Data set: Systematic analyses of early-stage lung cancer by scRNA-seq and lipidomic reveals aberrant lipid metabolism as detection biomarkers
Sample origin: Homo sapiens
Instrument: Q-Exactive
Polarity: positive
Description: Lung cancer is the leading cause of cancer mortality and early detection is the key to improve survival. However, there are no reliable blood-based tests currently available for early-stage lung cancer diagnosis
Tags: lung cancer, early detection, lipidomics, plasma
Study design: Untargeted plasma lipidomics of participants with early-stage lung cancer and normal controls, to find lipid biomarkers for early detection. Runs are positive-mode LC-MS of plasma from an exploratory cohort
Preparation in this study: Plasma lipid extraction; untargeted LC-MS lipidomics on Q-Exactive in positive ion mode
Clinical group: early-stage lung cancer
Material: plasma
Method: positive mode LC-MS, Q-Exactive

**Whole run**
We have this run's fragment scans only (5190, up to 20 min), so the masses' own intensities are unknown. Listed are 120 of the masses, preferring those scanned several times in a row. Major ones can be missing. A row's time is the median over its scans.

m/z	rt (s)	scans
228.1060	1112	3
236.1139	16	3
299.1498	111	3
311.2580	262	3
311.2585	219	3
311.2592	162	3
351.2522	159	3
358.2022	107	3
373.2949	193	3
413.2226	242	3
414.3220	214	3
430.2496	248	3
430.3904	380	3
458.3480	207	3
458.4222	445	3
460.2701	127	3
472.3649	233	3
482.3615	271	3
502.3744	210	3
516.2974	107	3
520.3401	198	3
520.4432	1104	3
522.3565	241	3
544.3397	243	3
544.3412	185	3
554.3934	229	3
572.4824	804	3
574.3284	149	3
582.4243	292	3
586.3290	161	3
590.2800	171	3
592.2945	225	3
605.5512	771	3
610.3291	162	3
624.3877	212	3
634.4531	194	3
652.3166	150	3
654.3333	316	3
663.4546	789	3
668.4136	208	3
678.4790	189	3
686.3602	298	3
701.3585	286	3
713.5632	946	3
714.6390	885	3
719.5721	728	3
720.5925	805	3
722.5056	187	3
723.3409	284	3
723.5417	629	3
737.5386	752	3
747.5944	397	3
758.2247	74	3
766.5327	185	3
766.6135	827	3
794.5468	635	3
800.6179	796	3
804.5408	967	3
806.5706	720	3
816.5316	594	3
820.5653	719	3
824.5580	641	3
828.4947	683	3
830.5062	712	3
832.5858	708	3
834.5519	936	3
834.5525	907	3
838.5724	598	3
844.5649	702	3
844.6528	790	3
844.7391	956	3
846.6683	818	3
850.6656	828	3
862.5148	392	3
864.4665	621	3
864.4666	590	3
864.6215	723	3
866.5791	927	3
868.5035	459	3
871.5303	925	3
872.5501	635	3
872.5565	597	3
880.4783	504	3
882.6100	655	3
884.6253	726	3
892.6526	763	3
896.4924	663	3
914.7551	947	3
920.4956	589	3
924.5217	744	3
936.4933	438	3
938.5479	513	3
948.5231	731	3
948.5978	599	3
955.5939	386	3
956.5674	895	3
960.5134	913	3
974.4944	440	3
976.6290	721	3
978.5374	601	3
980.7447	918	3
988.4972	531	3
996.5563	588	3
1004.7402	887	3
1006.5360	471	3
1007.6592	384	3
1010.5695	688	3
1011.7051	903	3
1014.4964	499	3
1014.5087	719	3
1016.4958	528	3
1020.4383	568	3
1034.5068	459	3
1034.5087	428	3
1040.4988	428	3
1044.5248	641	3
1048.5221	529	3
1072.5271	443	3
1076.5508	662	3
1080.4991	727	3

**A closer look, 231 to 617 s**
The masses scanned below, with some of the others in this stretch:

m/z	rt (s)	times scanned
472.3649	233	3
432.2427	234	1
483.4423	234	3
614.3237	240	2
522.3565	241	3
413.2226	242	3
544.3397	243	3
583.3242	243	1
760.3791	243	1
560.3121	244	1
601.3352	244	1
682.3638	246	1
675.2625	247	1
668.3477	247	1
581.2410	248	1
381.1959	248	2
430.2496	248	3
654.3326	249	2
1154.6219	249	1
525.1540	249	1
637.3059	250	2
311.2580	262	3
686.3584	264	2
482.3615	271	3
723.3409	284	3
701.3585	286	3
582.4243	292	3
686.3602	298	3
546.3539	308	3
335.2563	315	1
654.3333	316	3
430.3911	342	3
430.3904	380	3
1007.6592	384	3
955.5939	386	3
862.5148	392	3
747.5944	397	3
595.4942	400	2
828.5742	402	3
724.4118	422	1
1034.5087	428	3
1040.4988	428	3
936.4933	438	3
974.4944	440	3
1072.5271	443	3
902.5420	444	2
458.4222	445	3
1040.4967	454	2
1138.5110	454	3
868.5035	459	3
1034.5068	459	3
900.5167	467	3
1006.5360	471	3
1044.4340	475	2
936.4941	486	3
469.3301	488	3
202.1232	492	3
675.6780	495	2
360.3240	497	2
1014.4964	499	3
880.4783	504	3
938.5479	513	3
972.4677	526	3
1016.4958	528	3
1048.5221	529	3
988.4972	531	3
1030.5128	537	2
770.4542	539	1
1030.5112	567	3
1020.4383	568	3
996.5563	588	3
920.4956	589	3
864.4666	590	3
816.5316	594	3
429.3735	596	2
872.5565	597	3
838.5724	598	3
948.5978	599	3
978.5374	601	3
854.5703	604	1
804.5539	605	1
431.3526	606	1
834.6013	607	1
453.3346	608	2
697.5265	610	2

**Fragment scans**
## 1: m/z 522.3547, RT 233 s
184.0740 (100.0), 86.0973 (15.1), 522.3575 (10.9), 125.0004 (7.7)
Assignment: Level 3: LPC 18:1 | C26H52NO7P | [M+H]+.
Peak assignments:
- 86.0973 = C5H12N+
- 125.0004 = C2H6O4P+
- 522.3575 = precursor

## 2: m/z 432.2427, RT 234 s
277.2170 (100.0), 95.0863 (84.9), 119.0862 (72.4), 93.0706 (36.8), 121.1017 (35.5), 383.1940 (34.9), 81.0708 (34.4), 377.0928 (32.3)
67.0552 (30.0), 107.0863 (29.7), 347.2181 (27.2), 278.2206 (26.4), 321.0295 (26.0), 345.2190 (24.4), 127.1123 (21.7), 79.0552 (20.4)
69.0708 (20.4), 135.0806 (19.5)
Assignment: Fragments with one fitting formula: 121.1017 C9H13+, 119.0862 C9H11+, 107.0863 C8H11+, 95.0863 C7H11+, 93.0706 C7H9+, 81.0708 C6H9+, 79.0552 C6H7+, 69.0708 C5H9+, 67.0552 C5H7+.

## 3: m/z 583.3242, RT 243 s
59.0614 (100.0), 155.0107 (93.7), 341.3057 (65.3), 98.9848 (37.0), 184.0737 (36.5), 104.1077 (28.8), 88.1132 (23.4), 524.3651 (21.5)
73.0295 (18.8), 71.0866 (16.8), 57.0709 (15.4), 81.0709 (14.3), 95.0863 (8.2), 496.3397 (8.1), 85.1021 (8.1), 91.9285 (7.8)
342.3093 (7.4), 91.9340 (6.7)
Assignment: Fragments with one fitting formula: 104.1077 C5H14NO+, 95.0863 C7H11+, 88.1132 C5H14N+, 85.1021 C6H13+, 81.0709 C6H9+, 73.0295 C3H5O2+, 71.0866 C5H11+, 59.0614 C2H7N2+, 57.0709 C4H9+. Possible markers: 104.1077 (choline).

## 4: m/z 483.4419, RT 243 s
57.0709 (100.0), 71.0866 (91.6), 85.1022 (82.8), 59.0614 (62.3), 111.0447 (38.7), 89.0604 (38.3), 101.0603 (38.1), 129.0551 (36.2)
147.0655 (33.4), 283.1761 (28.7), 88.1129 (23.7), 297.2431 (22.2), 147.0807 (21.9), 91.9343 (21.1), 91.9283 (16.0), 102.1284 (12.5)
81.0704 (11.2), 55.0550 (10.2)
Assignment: Likely formula C30H58O4 ([M+H]+, ion C30H59O4+). Confidence 0.76.
Possible structures for C30H58O4 [M+H]+ (probability):
- 0.07 bis(10-methylundecyl) hexanedioate, CC(C)CCCCCCCCCOC(=O)CCCCC(=O)OCCCCCCCCCC(C)C
- 0.04 didodecyl hexanedioate, CCCCCCCCCCCCOC(=O)CCCCC(=O)OCCCCCCCCCCCC
- 0.89 something else
Peak assignments:
- 55.0550 = C4H7+
- 57.0709 = C4H9+
- 71.0866 = C5H11+
- 81.0704 = C6H9+
- 85.1022 = C6H13+
- 101.0603 = C5H9O2+
- 111.0447 = C6H7O2+
- 129.0551 = C6H9O3+
- 147.0655 = C6H11O4+
- 147.0807 = C10H11O+
- 297.2431 = C18H33O3+

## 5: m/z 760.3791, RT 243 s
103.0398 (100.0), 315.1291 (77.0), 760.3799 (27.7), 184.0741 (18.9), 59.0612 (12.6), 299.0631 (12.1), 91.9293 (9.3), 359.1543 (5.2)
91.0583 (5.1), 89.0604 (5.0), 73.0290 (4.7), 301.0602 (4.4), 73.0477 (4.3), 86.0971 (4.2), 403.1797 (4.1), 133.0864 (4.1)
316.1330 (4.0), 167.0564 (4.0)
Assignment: Fragments with one fitting formula: 103.0398 C4H7O3+, 59.0612 C2H7N2+.

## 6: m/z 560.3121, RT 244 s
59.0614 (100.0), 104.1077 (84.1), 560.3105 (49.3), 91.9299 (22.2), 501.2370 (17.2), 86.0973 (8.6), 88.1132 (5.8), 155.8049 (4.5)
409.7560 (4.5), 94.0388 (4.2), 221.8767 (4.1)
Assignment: Comes out with scan 1, and together they fit one molecule, C26H52NO7P, as [M+H]+ there and [M+K]+ here. That would make the ion C26H52KNO7P+.

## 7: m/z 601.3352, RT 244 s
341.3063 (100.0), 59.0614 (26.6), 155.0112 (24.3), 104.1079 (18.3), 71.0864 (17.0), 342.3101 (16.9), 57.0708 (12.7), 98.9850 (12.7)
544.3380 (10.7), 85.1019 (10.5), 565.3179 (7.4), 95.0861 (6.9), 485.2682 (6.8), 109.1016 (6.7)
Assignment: Likely the lipid LPI 18:0 (C27H53O12P, [M+H]+). Confidence 0.76.
Peak assignments:
- 57.0708 = C4H9+
- 71.0864 = C5H11+
- 85.1019 = C6H13+
- 95.0861 = C7H11+
- 98.9850 = H4O4P+
- 109.1016 = C8H13+
- 155.0112 = C3H8O5P+
- 341.3063 = C21H41O3+
- 485.2682 = C25H42O7P+
- 565.3179 = C27H50O10P+ loss of 2 H2O

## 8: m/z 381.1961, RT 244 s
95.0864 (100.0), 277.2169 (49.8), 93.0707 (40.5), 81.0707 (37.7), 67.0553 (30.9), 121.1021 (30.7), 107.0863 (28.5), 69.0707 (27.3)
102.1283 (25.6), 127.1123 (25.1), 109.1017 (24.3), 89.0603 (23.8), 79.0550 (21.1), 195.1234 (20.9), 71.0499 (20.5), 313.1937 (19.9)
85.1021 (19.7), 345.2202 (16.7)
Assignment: Neutral losses: HCl to 345.2202. Fragments with one fitting formula: 121.1021 C9H13+, 109.1017 C8H13+, 107.0863 C8H11+, 102.1283 C6H16N+, 95.0864 C7H11+, 93.0707 C7H9+, 89.0603 C4H9O2+, 85.1021 C6H13+, 81.0707 C6H9+, 79.0550 C6H7+, 69.0707 C5H9+, 67.0553 C5H7+. Possible markers: 89.0603 (polyethylene glycol unit).

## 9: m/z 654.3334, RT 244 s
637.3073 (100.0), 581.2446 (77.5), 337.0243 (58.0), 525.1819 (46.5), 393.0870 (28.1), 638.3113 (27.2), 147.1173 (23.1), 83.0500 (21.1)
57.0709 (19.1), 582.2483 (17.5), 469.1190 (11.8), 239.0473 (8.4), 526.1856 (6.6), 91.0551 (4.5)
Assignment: Likely formula C33H50O8P2 ([M+NH4]+, ion C33H54NO8P2+). Confidence 0.70.
Possible structures for C33H50O8P2 [M+NH4]+ (probability):
- 0.51 CC(C)(C)c1ccc(OP2(=O)OCC3(CO2)COP(=O)(Oc2ccc(C(C)(C)C)cc2C(C)(C)C)OC3)c(C(C)(C)C)c1
- 0.49 something else
Peak assignments:
- 57.0709 = C4H9+
- 83.0500 = C5H7O+
- 91.0551 = C7H7+
- 147.1173 = C11H15+
- 393.0870 = C15H23O8P2+
- 469.1190 = C21H27O8P2+
- 525.1819 = C25H35O8P2+
- 581.2446 = C29H43O8P2+ loss of C4H11N
- 637.3073 = C33H51O8P2+ loss of NH3

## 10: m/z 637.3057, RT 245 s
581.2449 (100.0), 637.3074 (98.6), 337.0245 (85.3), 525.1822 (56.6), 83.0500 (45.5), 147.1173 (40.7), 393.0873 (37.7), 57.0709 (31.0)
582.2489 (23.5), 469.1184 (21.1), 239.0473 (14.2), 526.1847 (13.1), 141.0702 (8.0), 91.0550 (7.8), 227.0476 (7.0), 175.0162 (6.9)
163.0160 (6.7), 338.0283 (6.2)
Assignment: Comes out with scan 9, and together they fit one molecule, C33H50O8P2, as [M+NH4]+ there and [M+H]+ here. That would make the ion C33H51O8P2+.
Peak assignments:
- 57.0709 = C4H9+
- 83.0500 = C5H7O+
- 91.0550 = C7H7+
- 141.0702 = C11H9+
- 147.1173 = C11H15+
- 163.0160 = C5H8O4P+
- 175.0162 = C6H8O4P+
- 227.0476 = C10H12O4P+
- 393.0873 = C15H23O8P2+
- 469.1184 = C21H27O8P2+
- 525.1822 = C25H35O8P2+
- 581.2449 = C29H43O8P2+ loss of C4H8
- 637.3074 = precursor

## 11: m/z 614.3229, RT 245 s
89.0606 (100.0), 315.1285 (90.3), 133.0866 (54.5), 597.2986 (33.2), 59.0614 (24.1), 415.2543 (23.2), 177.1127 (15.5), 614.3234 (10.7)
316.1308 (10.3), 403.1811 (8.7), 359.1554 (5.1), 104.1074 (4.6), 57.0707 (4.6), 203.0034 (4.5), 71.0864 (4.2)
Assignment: Neutral losses: NH3 to 597.2986. Fragments with one fitting formula: 89.0606 C4H9O2+, 59.0614 C2H7N2+. Possible markers: 89.0606 (polyethylene glycol unit).

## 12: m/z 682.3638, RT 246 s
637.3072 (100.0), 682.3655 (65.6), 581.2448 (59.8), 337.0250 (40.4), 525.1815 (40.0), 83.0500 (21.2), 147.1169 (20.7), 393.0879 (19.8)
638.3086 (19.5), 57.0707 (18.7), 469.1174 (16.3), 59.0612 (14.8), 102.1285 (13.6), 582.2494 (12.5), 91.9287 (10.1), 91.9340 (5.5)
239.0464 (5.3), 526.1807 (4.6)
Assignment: Neutral losses: C2H7N to 637.3072. Fragments with one fitting formula: 102.1285 C6H16N+, 59.0612 C2H7N2+, 57.0707 C4H9+.

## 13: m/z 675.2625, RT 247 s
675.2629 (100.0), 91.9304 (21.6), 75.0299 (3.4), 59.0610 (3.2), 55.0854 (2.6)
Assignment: Appears at about the same time as scan 9, and the two masses fit one molecule, C33H50O8P2, as [M+NH4]+ there and [M+K]+ here. So this ion is probably C33H50KO8P2+.

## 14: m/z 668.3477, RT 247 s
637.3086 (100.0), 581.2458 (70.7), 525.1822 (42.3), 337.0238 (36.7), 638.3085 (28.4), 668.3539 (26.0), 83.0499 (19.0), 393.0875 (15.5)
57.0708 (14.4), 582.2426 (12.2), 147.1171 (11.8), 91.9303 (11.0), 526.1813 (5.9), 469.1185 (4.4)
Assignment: Neutral losses: CH5N to 637.3086. Fragments with one fitting formula: 57.0708 C4H9+.

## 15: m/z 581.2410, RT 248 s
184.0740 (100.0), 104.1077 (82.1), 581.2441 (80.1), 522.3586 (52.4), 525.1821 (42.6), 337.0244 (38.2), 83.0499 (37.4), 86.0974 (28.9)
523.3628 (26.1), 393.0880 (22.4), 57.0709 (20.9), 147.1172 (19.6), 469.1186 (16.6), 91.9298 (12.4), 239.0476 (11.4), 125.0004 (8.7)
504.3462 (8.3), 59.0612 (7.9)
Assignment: Neutral losses: C4H8 to 525.1821. Fragments with one fitting formula: 104.1077 C5H14NO+, 86.0974 C5H12N+, 59.0612 C2H7N2+, 57.0709 C4H9+. Possible markers: 104.1077 (choline).

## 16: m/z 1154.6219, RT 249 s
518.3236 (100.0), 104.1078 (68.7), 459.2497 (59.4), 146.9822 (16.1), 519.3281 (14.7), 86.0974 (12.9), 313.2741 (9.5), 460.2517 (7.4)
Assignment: Fragments with one fitting formula: 104.1078 C5H14NO+, 86.0974 C5H12N+. Possible markers: 104.1078 (choline).

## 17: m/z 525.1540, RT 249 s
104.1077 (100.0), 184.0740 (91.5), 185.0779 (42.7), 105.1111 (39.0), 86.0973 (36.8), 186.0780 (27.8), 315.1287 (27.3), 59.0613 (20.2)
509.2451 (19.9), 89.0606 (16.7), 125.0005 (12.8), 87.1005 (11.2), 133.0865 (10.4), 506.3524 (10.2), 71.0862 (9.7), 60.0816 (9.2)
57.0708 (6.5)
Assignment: Fragments with one fitting formula: 104.1077 C5H14NO+, 89.0606 C4H9O2+, 86.0973 C5H12N+, 71.0862 C5H11+, 60.0816 C3H10N+, 59.0613 C2H7N2+, 57.0708 C4H9+. Possible markers: 104.1077 (choline), 89.0606 (polyethylene glycol unit).

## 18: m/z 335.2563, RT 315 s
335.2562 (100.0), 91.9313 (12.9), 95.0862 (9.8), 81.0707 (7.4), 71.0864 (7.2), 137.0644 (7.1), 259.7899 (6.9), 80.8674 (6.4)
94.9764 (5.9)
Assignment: Ion formula C19H36NaO3+; adduct and structure open. This ion alone may not settle the call.

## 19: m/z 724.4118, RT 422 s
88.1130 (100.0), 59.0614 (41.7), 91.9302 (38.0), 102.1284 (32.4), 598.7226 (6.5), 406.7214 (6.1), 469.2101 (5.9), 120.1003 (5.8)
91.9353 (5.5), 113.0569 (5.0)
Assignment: Fragments with one fitting formula: 102.1284 C6H16N+, 88.1130 C5H14N+, 59.0614 C2H7N2+.

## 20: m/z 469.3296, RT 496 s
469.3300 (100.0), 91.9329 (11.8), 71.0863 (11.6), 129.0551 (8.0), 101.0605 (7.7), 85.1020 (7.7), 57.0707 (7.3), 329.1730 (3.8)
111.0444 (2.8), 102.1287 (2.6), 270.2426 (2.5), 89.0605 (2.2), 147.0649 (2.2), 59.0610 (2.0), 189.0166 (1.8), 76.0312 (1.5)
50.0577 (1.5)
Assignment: Best ion formula, uncertain: C28H46NaO4+. This ion alone may not settle the call. Confidence 0.68.
Peak assignments:
- 57.0707 = C4H9+
- 71.0863 = C5H11+
- 76.0312 = C6H4+•
- 85.1020 = C6H13+
- 101.0605 = C5H9O2+
- 111.0444 = C6H7O2+
- 129.0551 = C6H9O3+
- 147.0649 = C6H11O4+
- 189.0166 = C8H6NaO4+
- 329.1730 = C18H26NaO4+
- 469.3300 = precursor

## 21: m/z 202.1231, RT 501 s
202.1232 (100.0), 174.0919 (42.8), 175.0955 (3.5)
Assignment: Tentatively 6-ethoxy-2,4-dimethylquinoline, CCOc1ccc2nc(C)cc(C)c2c1 (C13H15NO, [M+H]+). Confidence 0.67.
Possible structures for C13H15NO [M+H]+ (probability):
- 0.67 6-ethoxy-2,4-dimethylquinoline, CCOc1ccc2nc(C)cc(C)c2c1
- 0.33 something else
Peak assignments:
- 174.0919 = C11H12NO+ loss of C2H4
- 202.1232 = precursor

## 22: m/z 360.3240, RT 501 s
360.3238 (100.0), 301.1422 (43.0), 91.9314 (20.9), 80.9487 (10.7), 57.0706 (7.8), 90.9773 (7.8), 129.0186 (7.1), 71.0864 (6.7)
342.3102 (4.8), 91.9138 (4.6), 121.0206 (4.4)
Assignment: Best ion formula, uncertain: C22H43NNaO+. This ion alone may not settle the call.

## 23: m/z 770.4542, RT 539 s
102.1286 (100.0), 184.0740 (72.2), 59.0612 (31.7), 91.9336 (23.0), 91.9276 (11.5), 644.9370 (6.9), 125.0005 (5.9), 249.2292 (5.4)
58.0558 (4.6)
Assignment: Fragments with one fitting formula: 102.1286 C6H16N+, 59.0612 C2H7N2+.

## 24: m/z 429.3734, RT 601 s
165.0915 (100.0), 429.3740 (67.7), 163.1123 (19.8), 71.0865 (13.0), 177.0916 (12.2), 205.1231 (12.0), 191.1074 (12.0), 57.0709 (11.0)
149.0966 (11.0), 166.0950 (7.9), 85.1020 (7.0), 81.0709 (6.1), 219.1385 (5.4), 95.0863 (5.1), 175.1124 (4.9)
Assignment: Ion formula C29H49O2+; adduct and structure open. Confidence 0.99.
Peak assignments:
- 57.0709 = C4H9+
- 71.0865 = C5H11+
- 81.0709 = C6H9+
- 85.1020 = C6H13+
- 95.0863 = C7H11+
- 149.0966 = C10H13O+
- 163.1123 = C11H15O+
- 165.0915 = C10H13O2+
- 175.1124 = C12H15O+
- 177.0916 = C11H13O2+
- 191.1074 = C12H15O2+
- 205.1231 = C13H17O2+
- 219.1385 = C14H19O2+
- 429.3740 = precursor

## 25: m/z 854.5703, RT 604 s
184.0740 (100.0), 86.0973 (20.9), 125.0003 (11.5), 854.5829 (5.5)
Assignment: phosphatidylcholine; PC 42:10; C50H80NO8P; [M+H]+.
Peak assignments:
- 86.0973 = C5H12N+
- 125.0003 = C2H6O4P+
- 854.5829 = precursor

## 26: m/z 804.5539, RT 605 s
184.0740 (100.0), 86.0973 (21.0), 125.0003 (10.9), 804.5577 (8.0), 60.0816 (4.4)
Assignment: Lipid: PC 38:7 (C46H78NO8P, [M+H]+). Sum composition; the individual chains are not resolved.
Peak assignments:
- 60.0816 = C3H10N+
- 86.0973 = C5H12N+
- 125.0003 = C2H6O4P+
- 804.5577 = precursor

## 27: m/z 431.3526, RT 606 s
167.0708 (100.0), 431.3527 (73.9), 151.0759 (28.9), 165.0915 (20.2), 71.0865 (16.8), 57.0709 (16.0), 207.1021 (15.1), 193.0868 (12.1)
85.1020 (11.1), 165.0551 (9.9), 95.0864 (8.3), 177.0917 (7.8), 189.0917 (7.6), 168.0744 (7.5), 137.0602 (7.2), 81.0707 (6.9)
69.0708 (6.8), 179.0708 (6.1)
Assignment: Ion formula C28H47O3+; adduct and structure open. Confidence 0.99.
Peak assignments:
- 57.0709 = C4H9+
- 69.0708 = C5H9+
- 71.0865 = C5H11+
- 81.0707 = C6H9+
- 85.1020 = C6H13+
- 95.0864 = C7H11+
- 137.0602 = C8H9O2+
- 151.0759 = C9H11O2+
- 165.0551 = C9H9O3+
- 165.0915 = C10H13O2+
- 167.0708 = C9H11O3+
- 177.0917 = C11H13O2+
- 179.0708 = C10H11O3+
- 189.0917 = C12H13O2+
- 193.0868 = C11H13O3+
- 207.1021 = C12H15O3+
- 431.3527 = precursor

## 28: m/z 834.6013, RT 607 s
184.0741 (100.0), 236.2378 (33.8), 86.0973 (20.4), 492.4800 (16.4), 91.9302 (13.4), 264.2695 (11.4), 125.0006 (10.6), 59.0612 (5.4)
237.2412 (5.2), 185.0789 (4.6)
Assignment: Level 3: PC 40:6 | C48H84NO8P | [M+H]+.
Peak assignments:
- 86.0973 = C5H12N+
- 125.0006 = C2H6O4P+
- 236.2378 = C16H30N+
- 264.2695 = C18H34N+
- 492.4800 = C32H62NO2+

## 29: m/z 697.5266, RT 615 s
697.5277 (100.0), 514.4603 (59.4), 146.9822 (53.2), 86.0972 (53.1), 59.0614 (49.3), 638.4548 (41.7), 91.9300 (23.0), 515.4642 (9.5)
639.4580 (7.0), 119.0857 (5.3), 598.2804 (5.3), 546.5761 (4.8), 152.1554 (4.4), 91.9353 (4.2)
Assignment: [M+Na]+ of SM 32:1;O2, C37H75N2O6P. Confidence 0.95.
Peak assignments:
- 59.0614 = C2H7N2+
- 86.0972 = C5H12N+
- 119.0857 = C9H11+
- 638.4548 = C34H66NNaO6P+ loss of C3H9N
- 697.5277 = precursor

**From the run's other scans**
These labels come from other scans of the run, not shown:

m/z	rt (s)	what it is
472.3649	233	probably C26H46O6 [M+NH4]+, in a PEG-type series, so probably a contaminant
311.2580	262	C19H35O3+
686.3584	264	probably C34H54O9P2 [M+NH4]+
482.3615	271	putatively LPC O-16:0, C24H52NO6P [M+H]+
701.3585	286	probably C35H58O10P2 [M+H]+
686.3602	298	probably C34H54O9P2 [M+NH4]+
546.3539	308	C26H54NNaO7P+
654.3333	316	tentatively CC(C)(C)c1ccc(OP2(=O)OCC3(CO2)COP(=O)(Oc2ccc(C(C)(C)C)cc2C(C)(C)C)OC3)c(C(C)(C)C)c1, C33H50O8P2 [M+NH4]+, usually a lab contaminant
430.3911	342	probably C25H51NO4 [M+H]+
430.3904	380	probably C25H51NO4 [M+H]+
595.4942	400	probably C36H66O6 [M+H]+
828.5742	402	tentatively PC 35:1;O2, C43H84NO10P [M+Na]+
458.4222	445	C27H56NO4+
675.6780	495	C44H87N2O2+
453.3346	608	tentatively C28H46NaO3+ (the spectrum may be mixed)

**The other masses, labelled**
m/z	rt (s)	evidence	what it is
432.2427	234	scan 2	unlabelled
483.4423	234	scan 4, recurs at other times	probably C30H58O4 [M+H]+ (perhaps background, or a peak's tail)
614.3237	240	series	probably a PEG-type polymer or detergent, one of a series with steps of C2H4O
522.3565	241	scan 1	LPC 18:1, C26H52NO7P [M+H]+
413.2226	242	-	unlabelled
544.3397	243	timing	probably [M+Na]+ of the molecule that gives 522.3565 (LPC 18:1)
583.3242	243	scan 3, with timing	probably [M+H-H2O]+ of the molecule that gives 601.3352 (likely LPI 18:0)
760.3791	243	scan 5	unlabelled
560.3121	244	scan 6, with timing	probably [M+K]+ of the molecule that gives 522.3565 (LPC 18:1)
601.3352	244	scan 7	likely LPI 18:0, C27H53O12P [M+H]+
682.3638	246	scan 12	unlabelled
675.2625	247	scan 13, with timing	probably [M+K]+ of the molecule that gives 654.3326 (C33H50O8P2)
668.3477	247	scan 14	unlabelled
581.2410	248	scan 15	unlabelled
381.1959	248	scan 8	unlabelled
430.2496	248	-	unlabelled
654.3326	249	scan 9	probably C33H50O8P2 [M+NH4]+
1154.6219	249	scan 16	unlabelled
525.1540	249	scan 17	unlabelled
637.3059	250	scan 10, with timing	probably [M+H]+ of the molecule that gives 654.3326 (C33H50O8P2)
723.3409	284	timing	probably [M+Na]+ of the molecule that gives 701.3585 (C35H58O10P2)
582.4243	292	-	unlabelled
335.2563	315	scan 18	probably C19H36NaO3+
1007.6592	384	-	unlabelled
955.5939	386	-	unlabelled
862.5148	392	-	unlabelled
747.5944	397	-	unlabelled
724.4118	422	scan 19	unlabelled
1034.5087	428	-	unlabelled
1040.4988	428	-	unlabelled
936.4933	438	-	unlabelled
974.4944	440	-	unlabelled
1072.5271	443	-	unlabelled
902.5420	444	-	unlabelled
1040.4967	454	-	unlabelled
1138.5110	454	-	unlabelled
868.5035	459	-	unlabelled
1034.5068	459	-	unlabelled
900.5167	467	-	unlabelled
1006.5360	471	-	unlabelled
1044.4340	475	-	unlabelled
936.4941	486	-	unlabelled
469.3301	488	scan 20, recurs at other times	tentatively C28H46NaO4+ (perhaps background, or a peak's tail)
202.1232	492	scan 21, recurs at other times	tentatively 6-ethoxy-2,4-dimethylquinoline, C13H15NO [M+H]+ (perhaps background, or a peak's tail)
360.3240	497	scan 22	tentatively C22H43NNaO+
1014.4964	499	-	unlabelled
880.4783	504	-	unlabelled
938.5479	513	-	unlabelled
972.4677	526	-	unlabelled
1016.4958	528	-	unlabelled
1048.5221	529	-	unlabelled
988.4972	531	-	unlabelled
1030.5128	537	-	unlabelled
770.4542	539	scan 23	unlabelled
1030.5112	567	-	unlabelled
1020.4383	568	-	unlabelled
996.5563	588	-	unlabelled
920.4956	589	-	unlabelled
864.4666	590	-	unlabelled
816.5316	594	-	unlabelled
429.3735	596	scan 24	C29H49O2+
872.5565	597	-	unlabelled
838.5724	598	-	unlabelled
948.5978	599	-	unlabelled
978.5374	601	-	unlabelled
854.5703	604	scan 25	PC 42:10, C50H80NO8P [M+H]+
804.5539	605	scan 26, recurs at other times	PC 38:7, C46H78NO8P [M+H]+ (perhaps background, or a peak's tail)
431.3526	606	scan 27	C28H47O3+
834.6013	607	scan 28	PC 40:6, C48H84NO8P [M+H]+
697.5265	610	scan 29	SM 32:1;O2, C37H75N2O6P [M+Na]+

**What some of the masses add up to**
- At 241 s, 3 masses probably come from one molecule, LPC 18:1 (C26H52NO7P): 522.3565 [M+H]+, 544.3397 [M+Na]+ and 560.3121 [M+K]+.
- At 244 s, 2 masses probably come from one molecule, likely LPI 18:0 (C27H53O12P): 601.3352 [M+H]+ and 583.3242 [M+H-H2O]+.
- At 249 s, 3 masses probably come from one molecule, C33H50O8P2: 654.3326 [M+NH4]+, 637.3059 [M+H]+ and 675.2625 [M+K]+.
- At 286 s, 2 masses probably come from one molecule, C35H58O10P2: 701.3585 [M+H]+ and 723.3409 [M+Na]+.